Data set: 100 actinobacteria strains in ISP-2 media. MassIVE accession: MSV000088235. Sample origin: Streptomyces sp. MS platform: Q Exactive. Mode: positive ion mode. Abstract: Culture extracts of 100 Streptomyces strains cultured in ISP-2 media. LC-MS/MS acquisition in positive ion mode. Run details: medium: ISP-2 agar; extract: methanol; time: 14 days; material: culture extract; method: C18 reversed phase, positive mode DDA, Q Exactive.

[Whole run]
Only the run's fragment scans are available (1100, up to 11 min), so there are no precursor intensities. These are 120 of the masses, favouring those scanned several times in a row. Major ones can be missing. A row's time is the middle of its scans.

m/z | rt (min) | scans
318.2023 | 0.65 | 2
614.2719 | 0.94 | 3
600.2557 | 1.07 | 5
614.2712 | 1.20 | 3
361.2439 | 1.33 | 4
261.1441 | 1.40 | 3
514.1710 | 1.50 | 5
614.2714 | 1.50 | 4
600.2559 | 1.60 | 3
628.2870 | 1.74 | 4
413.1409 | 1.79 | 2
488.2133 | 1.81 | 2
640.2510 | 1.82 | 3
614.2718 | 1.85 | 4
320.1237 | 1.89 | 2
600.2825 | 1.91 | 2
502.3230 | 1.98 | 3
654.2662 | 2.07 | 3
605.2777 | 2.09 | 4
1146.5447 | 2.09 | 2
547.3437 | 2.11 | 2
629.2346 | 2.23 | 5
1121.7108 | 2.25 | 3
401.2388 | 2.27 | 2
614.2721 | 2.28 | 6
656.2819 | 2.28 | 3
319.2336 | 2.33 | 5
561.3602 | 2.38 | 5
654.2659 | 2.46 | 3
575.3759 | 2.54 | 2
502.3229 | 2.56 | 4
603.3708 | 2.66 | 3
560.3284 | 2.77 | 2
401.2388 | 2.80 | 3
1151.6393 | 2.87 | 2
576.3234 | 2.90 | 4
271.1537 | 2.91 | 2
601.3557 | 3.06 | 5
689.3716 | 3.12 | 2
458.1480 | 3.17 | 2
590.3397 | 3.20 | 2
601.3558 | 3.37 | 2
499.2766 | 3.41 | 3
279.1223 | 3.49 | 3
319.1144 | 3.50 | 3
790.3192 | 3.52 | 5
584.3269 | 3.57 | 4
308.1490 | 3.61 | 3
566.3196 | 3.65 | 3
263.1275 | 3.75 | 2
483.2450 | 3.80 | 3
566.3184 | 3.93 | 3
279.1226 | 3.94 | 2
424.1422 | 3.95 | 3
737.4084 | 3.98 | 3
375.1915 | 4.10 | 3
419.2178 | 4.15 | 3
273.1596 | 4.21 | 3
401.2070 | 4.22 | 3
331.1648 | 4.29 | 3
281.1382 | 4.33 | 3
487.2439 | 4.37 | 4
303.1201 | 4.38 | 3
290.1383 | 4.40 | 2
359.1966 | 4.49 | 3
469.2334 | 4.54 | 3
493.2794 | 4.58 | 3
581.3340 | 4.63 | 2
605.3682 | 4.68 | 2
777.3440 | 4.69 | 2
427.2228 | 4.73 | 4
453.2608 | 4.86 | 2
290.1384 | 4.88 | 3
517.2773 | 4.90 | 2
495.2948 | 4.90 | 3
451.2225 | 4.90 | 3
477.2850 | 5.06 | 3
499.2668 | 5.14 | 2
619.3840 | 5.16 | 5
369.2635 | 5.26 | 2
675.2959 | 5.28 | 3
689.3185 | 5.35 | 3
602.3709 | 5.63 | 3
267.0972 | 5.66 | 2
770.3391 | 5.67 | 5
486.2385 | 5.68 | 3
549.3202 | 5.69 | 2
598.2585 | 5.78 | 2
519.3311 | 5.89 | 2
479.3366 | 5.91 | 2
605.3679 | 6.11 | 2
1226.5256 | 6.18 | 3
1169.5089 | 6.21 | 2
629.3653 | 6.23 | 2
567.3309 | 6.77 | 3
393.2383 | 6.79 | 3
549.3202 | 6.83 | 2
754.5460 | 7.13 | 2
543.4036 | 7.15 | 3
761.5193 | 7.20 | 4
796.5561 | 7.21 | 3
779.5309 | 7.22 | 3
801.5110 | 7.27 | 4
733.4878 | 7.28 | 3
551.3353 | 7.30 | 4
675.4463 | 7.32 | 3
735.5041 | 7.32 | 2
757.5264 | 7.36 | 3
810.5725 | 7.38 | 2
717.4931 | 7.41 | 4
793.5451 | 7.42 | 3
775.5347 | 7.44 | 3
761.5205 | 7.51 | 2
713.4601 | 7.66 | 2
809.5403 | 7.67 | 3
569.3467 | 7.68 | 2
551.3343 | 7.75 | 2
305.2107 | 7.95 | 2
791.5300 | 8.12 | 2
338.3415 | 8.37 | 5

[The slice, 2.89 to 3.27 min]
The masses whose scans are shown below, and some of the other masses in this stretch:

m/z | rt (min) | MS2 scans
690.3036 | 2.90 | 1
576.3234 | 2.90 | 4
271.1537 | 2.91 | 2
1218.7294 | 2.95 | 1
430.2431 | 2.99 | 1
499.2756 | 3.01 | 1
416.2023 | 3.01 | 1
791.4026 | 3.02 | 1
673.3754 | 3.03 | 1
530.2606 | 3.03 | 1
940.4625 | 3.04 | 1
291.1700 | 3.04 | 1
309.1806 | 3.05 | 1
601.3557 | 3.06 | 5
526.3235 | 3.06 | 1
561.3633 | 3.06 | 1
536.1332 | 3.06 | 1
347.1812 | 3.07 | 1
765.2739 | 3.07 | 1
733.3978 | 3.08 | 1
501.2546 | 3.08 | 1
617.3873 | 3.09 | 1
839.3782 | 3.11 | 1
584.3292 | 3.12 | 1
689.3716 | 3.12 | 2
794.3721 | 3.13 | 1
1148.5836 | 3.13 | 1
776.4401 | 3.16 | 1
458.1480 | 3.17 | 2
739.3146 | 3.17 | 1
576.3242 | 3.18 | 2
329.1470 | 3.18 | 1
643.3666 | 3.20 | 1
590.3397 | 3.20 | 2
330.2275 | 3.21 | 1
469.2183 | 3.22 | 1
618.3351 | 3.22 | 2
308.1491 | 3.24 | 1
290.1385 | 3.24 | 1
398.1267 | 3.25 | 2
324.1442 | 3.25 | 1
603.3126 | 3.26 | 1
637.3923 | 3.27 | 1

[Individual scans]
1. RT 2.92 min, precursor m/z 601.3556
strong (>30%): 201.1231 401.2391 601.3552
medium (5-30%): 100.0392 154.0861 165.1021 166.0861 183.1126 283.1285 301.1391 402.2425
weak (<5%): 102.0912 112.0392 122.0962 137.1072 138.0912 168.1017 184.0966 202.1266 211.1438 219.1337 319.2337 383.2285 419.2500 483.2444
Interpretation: deferrioxamine E, C27H48N6O9, [M+H]+, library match (level 2). SMILES O=C1CCC(=O)N(O)CCCCCNC(=O)CCC(=O)N(O)CCCCCNC(=O)CCC(=O)N(O)CCCCCN1. Belongs to Phenylpropanoids and polyketides / Macrolactams.
Peak formulas, by exact mass:
601.3552 C27H49N6O9+ (precursor)
483.2444 C22H35N4O8+ (loss of C5H14N2O)
419.2500 C18H35N4O7+ (loss of C9H14N2O2)
401.2391 C18H33N4O6+
319.2337 C14H31N4O4+
301.1391 C13H21N2O6+
283.1285 C13H19N2O5+
219.1337 C9H19N2O4+
201.1231 C9H17N2O3+
183.1126 C9H15N2O2+
168.1017 C9H14NO2+
166.0861 C9H12NO2+
165.1021 C9H13N2O+
154.0861 C8H12NO2+
138.0912 C8H12NO+
112.0392 C5H6NO2+
102.0912 C5H12NO+
100.0392 C4H6NO2+

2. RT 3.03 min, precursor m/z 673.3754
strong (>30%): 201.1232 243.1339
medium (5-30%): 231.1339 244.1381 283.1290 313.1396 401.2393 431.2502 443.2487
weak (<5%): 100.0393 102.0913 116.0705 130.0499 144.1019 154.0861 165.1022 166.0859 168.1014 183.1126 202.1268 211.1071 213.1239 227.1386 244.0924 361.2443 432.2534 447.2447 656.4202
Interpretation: Unknown.

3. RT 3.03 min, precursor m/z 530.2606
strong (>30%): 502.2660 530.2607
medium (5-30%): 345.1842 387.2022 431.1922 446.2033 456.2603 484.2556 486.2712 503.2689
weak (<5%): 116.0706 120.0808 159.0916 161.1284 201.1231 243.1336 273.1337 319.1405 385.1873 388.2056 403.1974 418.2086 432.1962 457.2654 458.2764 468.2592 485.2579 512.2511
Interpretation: Ion formula probably C26H36N5O7+.
Peak formulas, by exact mass:
530.2607 C26H36N5O7+ (precursor)
512.2511 C26H34N5O6+ (loss of H2O)
502.2660 C25H36N5O6+ (loss of CO)
486.2712 C25H36N5O5+ (loss of CO2)
484.2556 C25H34N5O5+ (loss of CH2O2)
468.2592 C25H34N5O4+ (loss of CH2O3)
458.2764 C24H36N5O4+ (loss of C2O3)
456.2603 C24H34N5O4+ (loss of C2H2O3)
446.2033 C21H28N5O6+ (loss of C5H8O)
431.1922 C21H27N4O6+ (loss of C5H9NO)
387.2022 C20H27N4O4+ (loss of C6H9NO3)
201.1231 C9H17N2O3+
116.0706 C5H10NO2+

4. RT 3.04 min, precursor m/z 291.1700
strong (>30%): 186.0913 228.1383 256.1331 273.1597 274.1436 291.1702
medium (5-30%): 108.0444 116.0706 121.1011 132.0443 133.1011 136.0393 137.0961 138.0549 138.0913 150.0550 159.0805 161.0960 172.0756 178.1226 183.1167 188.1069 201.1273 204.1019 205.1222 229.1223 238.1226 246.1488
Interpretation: The ion is C16H23N2O3+.
Peak formulas, by exact mass:
291.1702 C16H23N2O3+ (precursor)
274.1436 C16H20NO3+ (loss of NH3)
273.1597 C16H21N2O2+ (loss of H2O)
256.1331 C16H18NO2+ (loss of H2O + NH3)
246.1488 C15H20NO2+ (loss of CH3NO)
238.1226 C16H16NO+ (loss of 2 H2O + NH3)
229.1223 C15H17O2+ (loss of CH6N2O)
228.1383 C15H18NO+ (loss of CH5NO2)
205.1222 C13H17O2+ (loss of C3H6N2O)
204.1019 C12H14NO2+ (loss of C4H9NO)
201.1273 C14H17O+ (loss of C2H6N2O2)
188.1069 C12H14NO+ (loss of C4H9NO2)
186.0913 C12H12NO+ (loss of C4H11NO2)
183.1167 C14H15+ (loss of C2H8N2O3)
178.1226 C11H16NO+ (loss of C5H7NO2)
172.0756 C11H10NO+ (loss of C5H13NO2)
161.0960 C11H13O+ (loss of C5H10N2O2)
159.0805 C11H11O+ (loss of C5H12N2O2)
150.0550 C8H8NO2+ (loss of C8H15NO)
138.0913 C8H12NO+ (loss of C8H11NO2)
138.0549 C7H8NO2+ (loss of C9H15NO)
137.0961 C9H13O+ (loss of C7H10N2O2)
136.0393 C7H6NO2+ (loss of C9H17NO)
133.1011 C10H13+ (loss of C6H10N2O3)
132.0443 C8H6NO+ (loss of C8H17NO2)
121.1011 C9H13+ (loss of C7H10N2O3)
116.0706 C5H10NO2+ (loss of C11H13NO)
108.0444 C6H6NO+ (loss of C10H17NO2)

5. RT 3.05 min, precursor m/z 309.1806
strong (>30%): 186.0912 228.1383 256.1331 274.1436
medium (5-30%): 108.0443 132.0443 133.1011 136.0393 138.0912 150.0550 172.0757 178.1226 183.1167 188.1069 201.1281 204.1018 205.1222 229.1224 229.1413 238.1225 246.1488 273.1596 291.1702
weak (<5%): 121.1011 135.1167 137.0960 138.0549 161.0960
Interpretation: Ion formula probably C16H25N2O4+.
Peak formulas, by exact mass:
291.1702 C16H23N2O3+ (loss of H2O)
274.1436 C16H20NO3+ (loss of H2O + NH3)
273.1596 C16H21N2O2+ (loss of 2 H2O)
256.1331 C16H18NO2+ (loss of 2 H2O + NH3)
246.1488 C15H20NO2+ (loss of CH5NO2)
238.1225 C16H16NO+
229.1224 C15H17O2+
228.1383 C15H18NO+
205.1222 C13H17O2+ (loss of C3H8N2O2)
204.1018 C12H14NO2+ (loss of C4H11NO2)
201.1281 C14H17O+ (loss of C2H8N2O3)
188.1069 C12H14NO+ (loss of C4H11NO3)
183.1167 C14H15+
178.1226 C11H16NO+ (loss of C5H9NO3)
161.0960 C11H13O+ (loss of C5H12N2O3)
150.0550 C8H8NO2+ (loss of C8H17NO2)
138.0912 C8H12NO+ (loss of C8H13NO3)
138.0549 C7H8NO2+ (loss of C9H17NO2)
137.0960 C9H13O+ (loss of C7H12N2O3)
136.0393 C7H6NO2+ (loss of C9H19NO2)
135.1167 C10H15+ (loss of C6H10N2O4)
133.1011 C10H13+ (loss of C6H12N2O4)
132.0443 C8H6NO+ (loss of C8H19NO3)
121.1011 C9H13+ (loss of C7H12N2O4)
108.0443 C6H6NO+

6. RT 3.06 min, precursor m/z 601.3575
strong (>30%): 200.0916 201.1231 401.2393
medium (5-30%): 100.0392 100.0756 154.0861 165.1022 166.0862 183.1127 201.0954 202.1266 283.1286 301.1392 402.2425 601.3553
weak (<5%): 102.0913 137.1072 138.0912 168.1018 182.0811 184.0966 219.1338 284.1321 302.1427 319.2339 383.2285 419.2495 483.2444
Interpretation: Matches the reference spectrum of deferrioxamine E. Formula C27H48N6O9, ion [M+H]+, structure C1(=O)CCC(=O)NCCCCCN(O)C(=O)CCC(=O)NCCCCCN(O)C(=O)CCC(=O)NCCCCCN1O. Belongs to Phenylpropanoids and polyketides / Macrolactams.
Peak formulas, by exact mass:
601.3553 C27H49N6O9+ (precursor)
483.2444 C22H35N4O8+ (loss of C5H14N2O)
419.2495 C18H35N4O7+ (loss of C9H14N2O2)
401.2393 C18H33N4O6+
319.2339 C14H31N4O4+
301.1392 C13H21N2O6+
283.1286 C13H19N2O5+
219.1338 C9H19N2O4+
201.1231 C9H17N2O3+
183.1127 C9H15N2O2+
168.1018 C9H14NO2+
166.0862 C9H12NO2+
165.1022 C9H13N2O+
154.0861 C8H12NO2+
138.0912 C8H12NO+
102.0913 C5H12NO+
100.0392 C4H6NO2+

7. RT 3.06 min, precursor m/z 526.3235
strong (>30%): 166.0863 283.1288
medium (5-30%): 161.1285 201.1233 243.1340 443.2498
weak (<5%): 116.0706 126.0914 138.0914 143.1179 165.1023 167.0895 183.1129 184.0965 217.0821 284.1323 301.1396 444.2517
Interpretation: Likely formula C25H43N5O7 ([M+H]+, ion C25H44N5O7+).
Peak formulas, by exact mass:
443.2498 C20H35N4O7+ (loss of C5H9N)
283.1288 C13H19N2O5+
243.1340 C11H19N2O4+
201.1233 C9H17N2O3+
166.0863 C9H12NO2+
161.1285 C7H17N2O2+
126.0914 C7H12NO+

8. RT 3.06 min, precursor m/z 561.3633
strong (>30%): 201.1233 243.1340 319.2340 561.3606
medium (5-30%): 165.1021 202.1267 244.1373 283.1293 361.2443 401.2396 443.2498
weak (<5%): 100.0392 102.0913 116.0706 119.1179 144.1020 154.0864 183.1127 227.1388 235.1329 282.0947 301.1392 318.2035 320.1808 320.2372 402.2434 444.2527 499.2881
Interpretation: Likely deferoxamine, CC(=O)N(O)CCCCCNC(=O)CCC(=O)N(O)CCCCCNC(=O)CCC(=O)N(O)CCCCCN (C25H48N6O8, [M+H]+).
Peak formulas, by exact mass:
561.3606 C25H49N6O8+ (precursor)
443.2498 C20H35N4O7+ (loss of C5H14N2O)
401.2396 C18H33N4O6+ (loss of C7H16N2O2)
361.2443 C16H33N4O5+
319.2340 C14H31N4O4+ from *N(O)CCCCCNC(=O)CCC(=O)N(O)CCCCCN
243.1340 C11H19N2O4+ from *C(=O)CCC(=O)NCCCCCN(O)C(C)=O
201.1233 C9H17N2O3+
183.1127 C9H15N2O2+
165.1021 C9H13N2O+
144.1020 C7H14NO2+ from *CCCCCN(O)C(C)=O
Ranked candidates for C25H48N6O8 [M+H]+:
deferoxamine, CC(=O)N(O)CCCCCNC(=O)CCC(=O)N(O)CCCCCNC(=O)CCC(=O)N(O)CCCCCN: 86%
not listed: 14%

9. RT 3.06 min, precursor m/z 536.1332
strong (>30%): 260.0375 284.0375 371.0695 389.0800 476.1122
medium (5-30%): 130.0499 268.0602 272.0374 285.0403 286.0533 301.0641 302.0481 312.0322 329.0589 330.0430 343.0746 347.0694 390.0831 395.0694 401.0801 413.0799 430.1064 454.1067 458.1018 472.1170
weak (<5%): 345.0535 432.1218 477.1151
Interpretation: Tentative formulas, best first: C23H26N3O10S+ 0.56. If right, neutral C23H25N3O10S, [M+H]+. If C23H26N3O10S+: assigned ions: 476.1122 C21H22N3O8S+, 472.1170 C22H22N3O7S+, 458.1018 C21H20N3O7S+, 454.1067 C22H20N3O6S+, 432.1218 C20H22N3O6S+, 430.1064 C20H20N3O6S+, 413.0799 C20H17N2O6S+, 401.0801 C19H17N2O6S+, 395.0694 C20H15N2O5S+, 389.0800 C18H17N2O6S+, 371.0695 C18H15N2O5S+, 347.0694 C16H15N2O5S+, 345.0535 C16H13N2O5S+, 343.0746 C17H15N2O4S+, 330.0430 C16H12NO5S+, 329.0589 C16H13N2O4S+, 312.0322 C16H10NO4S+, 302.0481 C15H12NO4S+, 301.0641 C15H13N2O3S+, 286.0533 C15H12NO3S+, 284.0375 C15H10NO3S+, 272.0374 C14H10NO3S+, 260.0375 C13H10NO3S+, 130.0499 C5H8NO3+. Mass differences fit C2H4O2 to 476.1122.

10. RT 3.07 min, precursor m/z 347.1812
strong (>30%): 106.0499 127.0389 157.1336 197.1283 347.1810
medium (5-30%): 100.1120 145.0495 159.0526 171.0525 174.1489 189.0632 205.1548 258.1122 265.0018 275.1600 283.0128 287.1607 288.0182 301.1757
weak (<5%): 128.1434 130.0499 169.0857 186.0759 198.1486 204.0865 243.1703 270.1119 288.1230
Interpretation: Mass differences fit CH2O2 to 301.1757. Small ions: 174.1489 C9H20NO2+, 157.1336 C8H17N2O+, 145.0495 C6H9O4+, 127.0389 C6H7O3+, 106.0499 C3H8NO3+, 100.1120 C6H14N+.

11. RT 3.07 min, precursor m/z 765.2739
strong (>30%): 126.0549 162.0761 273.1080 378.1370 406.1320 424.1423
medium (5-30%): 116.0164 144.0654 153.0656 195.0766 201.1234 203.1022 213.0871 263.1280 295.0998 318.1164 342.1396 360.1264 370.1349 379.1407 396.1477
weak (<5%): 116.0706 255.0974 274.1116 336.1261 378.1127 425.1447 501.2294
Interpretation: Small ions: 162.0761 C6H12NO4+, 153.0656 C7H9N2O2+, 144.0654 C6H10NO3+, 126.0549 C6H8NO2+.

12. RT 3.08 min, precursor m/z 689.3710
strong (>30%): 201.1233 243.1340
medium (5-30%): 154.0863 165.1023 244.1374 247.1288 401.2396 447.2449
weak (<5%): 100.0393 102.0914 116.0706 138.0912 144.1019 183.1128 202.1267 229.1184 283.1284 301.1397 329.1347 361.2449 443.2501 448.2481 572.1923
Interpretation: Small ions: 165.1023 C9H13N2O+, 154.0863 C8H12NO2+.

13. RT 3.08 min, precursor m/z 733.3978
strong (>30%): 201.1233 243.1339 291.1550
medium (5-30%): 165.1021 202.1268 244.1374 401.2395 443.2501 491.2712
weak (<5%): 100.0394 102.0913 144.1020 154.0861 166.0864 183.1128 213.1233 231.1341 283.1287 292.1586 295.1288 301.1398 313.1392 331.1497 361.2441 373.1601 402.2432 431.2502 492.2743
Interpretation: Ion formula probably C32H57N6O13+.
Peak formulas, by exact mass:
401.2395 C18H33N4O6+
313.1392 C14H21N2O6+
291.1550 C12H23N2O6+
243.1339 C11H19N2O4+
201.1233 C9H17N2O3+
183.1128 C9H15N2O2+
165.1021 C9H13N2O+

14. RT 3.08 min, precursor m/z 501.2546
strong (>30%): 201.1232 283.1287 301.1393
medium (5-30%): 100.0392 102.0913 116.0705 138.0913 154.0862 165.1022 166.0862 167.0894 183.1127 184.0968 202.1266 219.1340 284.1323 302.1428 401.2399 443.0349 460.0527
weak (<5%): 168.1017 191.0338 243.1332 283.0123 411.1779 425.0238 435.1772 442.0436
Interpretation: Likely formula C22H36N4O9 ([M+H]+, ion C22H37N4O9+).
Peak formulas, by exact mass:
401.2399 C18H33N4O6+ (loss of C4H4O3)
301.1393 C13H21N2O6+
283.1287 C13H19N2O5+
243.1332 C11H19N2O4+
219.1340 C9H19N2O4+
201.1232 C9H17N2O3+
184.0968 C9H14NO3+
183.1127 C9H15N2O2+
168.1017 C9H14NO2+
166.0862 C9H12NO2+
165.1022 C9H13N2O+
154.0862 C8H12NO2+
138.0913 C8H12NO+
116.0705 C5H10NO2+
102.0913 C5H12NO+
100.0392 C4H6NO2+
Ranked candidates for C22H36N4O9 [M+H]+:
O=C1CCC(=O)OC(=O)CCC(=O)N(O)CCCCCNC(=O)CCC(=O)N(O)CCCCCN1 (in silico): 16%
not listed: 84%

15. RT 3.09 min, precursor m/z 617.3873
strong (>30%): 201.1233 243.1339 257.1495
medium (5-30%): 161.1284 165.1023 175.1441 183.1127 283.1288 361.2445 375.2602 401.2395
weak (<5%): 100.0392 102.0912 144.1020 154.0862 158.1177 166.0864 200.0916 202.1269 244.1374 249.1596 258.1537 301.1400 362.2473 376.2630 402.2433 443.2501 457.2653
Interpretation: [M+H]+ of C28H52N6O9; a weak lead is CCC(=O)NCCCCCN(O)C(=O)CCC(=O)NCCCCCN(O)C(=O)CCC(=O)NCCCCCN(O)C(C)=O or something close to it. Likely class: Fatty Acyls.
Peak formulas, by exact mass:
443.2501 C20H35N4O7+ (loss of C8H18N2O2)
401.2395 C18H33N4O6+
375.2602 C17H35N4O5+
361.2445 C16H33N4O5+
257.1495 C12H21N2O4+
243.1339 C11H19N2O4+
201.1233 C9H17N2O3+
200.0916 C9H14NO4+
183.1127 C9H15N2O2+
175.1441 C8H19N2O2+
165.1023 C9H13N2O+
161.1284 C7H17N2O2+
Ranked candidates for C28H52N6O9 [M+H]+:
CCC(=O)NCCCCCN(O)C(=O)CCC(=O)NCCCCCN(O)C(=O)CCC(=O)NCCCCCN(O)C(C)=O: 31%
not listed: 69%

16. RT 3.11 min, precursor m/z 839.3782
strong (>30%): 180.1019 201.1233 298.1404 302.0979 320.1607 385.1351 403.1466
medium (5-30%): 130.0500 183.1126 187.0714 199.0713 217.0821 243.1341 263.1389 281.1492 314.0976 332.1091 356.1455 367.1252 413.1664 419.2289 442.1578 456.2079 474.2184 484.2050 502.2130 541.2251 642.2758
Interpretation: Small ions: 130.0500 C5H8NO3+.

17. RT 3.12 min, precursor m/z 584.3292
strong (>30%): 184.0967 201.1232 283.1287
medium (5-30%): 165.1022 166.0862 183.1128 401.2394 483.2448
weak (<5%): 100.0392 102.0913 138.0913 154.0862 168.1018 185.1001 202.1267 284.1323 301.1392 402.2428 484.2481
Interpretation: Likely formula C27H45N5O9 ([M+H]+, ion C27H46N5O9+).
Peak formulas, by exact mass:
483.2448 C22H35N4O8+ (loss of C5H11NO)
401.2394 C18H33N4O6+ (loss of C9H13NO3)
283.1287 C13H19N2O5+
201.1232 C9H17N2O3+
184.0967 C9H14NO3+
183.1128 C9H15N2O2+
166.0862 C9H12NO2+
165.1022 C9H13N2O+
154.0862 C8H12NO2+
100.0392 C4H6NO2+

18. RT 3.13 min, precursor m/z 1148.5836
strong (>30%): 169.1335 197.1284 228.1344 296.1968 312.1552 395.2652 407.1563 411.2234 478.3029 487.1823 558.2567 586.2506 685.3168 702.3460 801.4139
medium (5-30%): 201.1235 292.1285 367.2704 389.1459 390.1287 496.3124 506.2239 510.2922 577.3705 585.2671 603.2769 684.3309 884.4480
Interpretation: Ion formula probably C55H90NO24+.

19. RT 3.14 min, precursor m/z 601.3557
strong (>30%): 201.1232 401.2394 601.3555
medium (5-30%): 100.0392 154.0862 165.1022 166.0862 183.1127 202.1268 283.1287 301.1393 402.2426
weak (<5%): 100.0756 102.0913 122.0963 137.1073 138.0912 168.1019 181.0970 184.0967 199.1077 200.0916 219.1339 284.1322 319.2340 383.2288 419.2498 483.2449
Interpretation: Putatively deferrioxamine E (C27H48N6O9, [M+H]+): N1CCCCCN(O)C(=O)CCC(=O)NCCCCCN(O)C(=O)CCC(=O)NCCCCCN(O)C(=O)CCC1=O. (Macrolactams).
Peak formulas, by exact mass:
601.3555 C27H49N6O9+ (precursor)
483.2449 C22H35N4O8+ (loss of C5H14N2O)
419.2498 C18H35N4O7+ (loss of C9H14N2O2)
401.2394 C18H33N4O6+
319.2340 C14H31N4O4+
301.1393 C13H21N2O6+
283.1287 C13H19N2O5+
219.1339 C9H19N2O4+
201.1232 C9H17N2O3+
183.1127 C9H15N2O2+
168.1019 C9H14NO2+
166.0862 C9H12NO2+
165.1022 C9H13N2O+
154.0862 C8H12NO2+
138.0912 C8H12NO+
102.0913 C5H12NO+
100.0392 C4H6NO2+

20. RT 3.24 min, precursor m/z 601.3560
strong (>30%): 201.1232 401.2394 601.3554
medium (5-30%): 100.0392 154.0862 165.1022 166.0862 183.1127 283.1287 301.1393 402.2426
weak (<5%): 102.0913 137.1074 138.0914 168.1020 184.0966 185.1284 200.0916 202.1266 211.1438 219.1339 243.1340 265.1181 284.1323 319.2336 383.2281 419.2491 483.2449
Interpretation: [M+H]+ of deferrioxamine E (C27H48N6O9); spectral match. O=C1CCC(=O)N(O)CCCCCNC(=O)CCC(=O)N(O)CCCCCNC(=O)CCC(=O)N(O)CCCCCN1 Regioisomers cannot be ruled out by MS2.
Peak formulas, by exact mass:
601.3554 C27H49N6O9+ (precursor)
483.2449 C22H35N4O8+ (loss of C5H14N2O)
419.2491 C18H35N4O7+ (loss of C9H14N2O2)
401.2394 C18H33N4O6+
319.2336 C14H31N4O4+
301.1393 C13H21N2O6+
283.1287 C13H19N2O5+
219.1339 C9H19N2O4+
201.1232 C9H17N2O3+
183.1127 C9H15N2O2+
168.1020 C9H14NO2+
166.0862 C9H12NO2+
165.1022 C9H13N2O+
154.0862 C8H12NO2+
138.0914 C8H12NO+
102.0913 C5H12NO+
100.0392 C4H6NO2+

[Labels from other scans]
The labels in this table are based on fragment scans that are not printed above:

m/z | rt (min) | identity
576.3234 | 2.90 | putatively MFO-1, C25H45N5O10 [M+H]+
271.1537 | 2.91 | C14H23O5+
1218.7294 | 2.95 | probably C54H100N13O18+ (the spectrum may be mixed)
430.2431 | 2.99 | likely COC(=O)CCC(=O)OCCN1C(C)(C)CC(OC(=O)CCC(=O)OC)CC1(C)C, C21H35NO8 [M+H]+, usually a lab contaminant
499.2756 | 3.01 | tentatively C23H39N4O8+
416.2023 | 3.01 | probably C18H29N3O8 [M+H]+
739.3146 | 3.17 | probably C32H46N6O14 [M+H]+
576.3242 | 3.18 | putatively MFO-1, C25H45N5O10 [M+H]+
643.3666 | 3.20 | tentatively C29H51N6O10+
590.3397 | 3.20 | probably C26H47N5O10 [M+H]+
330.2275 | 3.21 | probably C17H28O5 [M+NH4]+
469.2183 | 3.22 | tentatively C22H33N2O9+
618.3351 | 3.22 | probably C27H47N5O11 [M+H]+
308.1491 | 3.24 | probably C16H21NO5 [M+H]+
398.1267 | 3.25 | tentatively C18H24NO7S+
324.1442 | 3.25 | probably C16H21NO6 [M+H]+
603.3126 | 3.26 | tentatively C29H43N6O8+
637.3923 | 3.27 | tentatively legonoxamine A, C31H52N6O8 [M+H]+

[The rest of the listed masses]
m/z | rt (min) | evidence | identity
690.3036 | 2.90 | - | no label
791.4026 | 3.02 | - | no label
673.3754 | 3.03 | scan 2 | no label
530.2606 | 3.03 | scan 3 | tentatively C26H36N5O7+
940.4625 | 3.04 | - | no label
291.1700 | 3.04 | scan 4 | C16H23N2O3+
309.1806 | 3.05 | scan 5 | tentatively C16H25N2O4+
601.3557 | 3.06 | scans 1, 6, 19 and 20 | putatively deferrioxamine E, C27H48N6O9 [M+H]+
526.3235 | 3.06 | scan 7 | probably C25H43N5O7 [M+H]+
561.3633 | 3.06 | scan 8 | likely deferoxamine, C25H48N6O8 [M+H]+
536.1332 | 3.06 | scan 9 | no label
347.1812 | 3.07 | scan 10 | no label
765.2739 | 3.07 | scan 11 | no label
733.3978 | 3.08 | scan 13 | tentatively C32H57N6O13+
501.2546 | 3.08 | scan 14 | probably C22H36N4O9 [M+H]+
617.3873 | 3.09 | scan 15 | tentatively CCC(=O)NCCCCCN(O)C(=O)CCC(=O)NCCCCCN(O)C(=O)CCC(=O)NCCCCCN(O)C(C)=O or an isomer, C28H52N6O9 [M+H]+
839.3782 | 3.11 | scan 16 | no label
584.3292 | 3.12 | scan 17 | probably C27H45N5O9 [M+H]+
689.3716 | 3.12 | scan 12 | no label
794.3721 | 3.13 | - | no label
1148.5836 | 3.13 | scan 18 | tentatively C55H90NO24+
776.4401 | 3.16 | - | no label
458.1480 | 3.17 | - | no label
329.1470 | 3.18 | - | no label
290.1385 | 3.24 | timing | probably [M+H-H2O]+ of the molecule that gives 308.1491 (C16H21NO5)

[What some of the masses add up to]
- At 3.24 min, 2 masses probably come from one molecule, C16H21NO5: 308.1491 [M+H]+ and 290.1385 [M+H-H2O]+.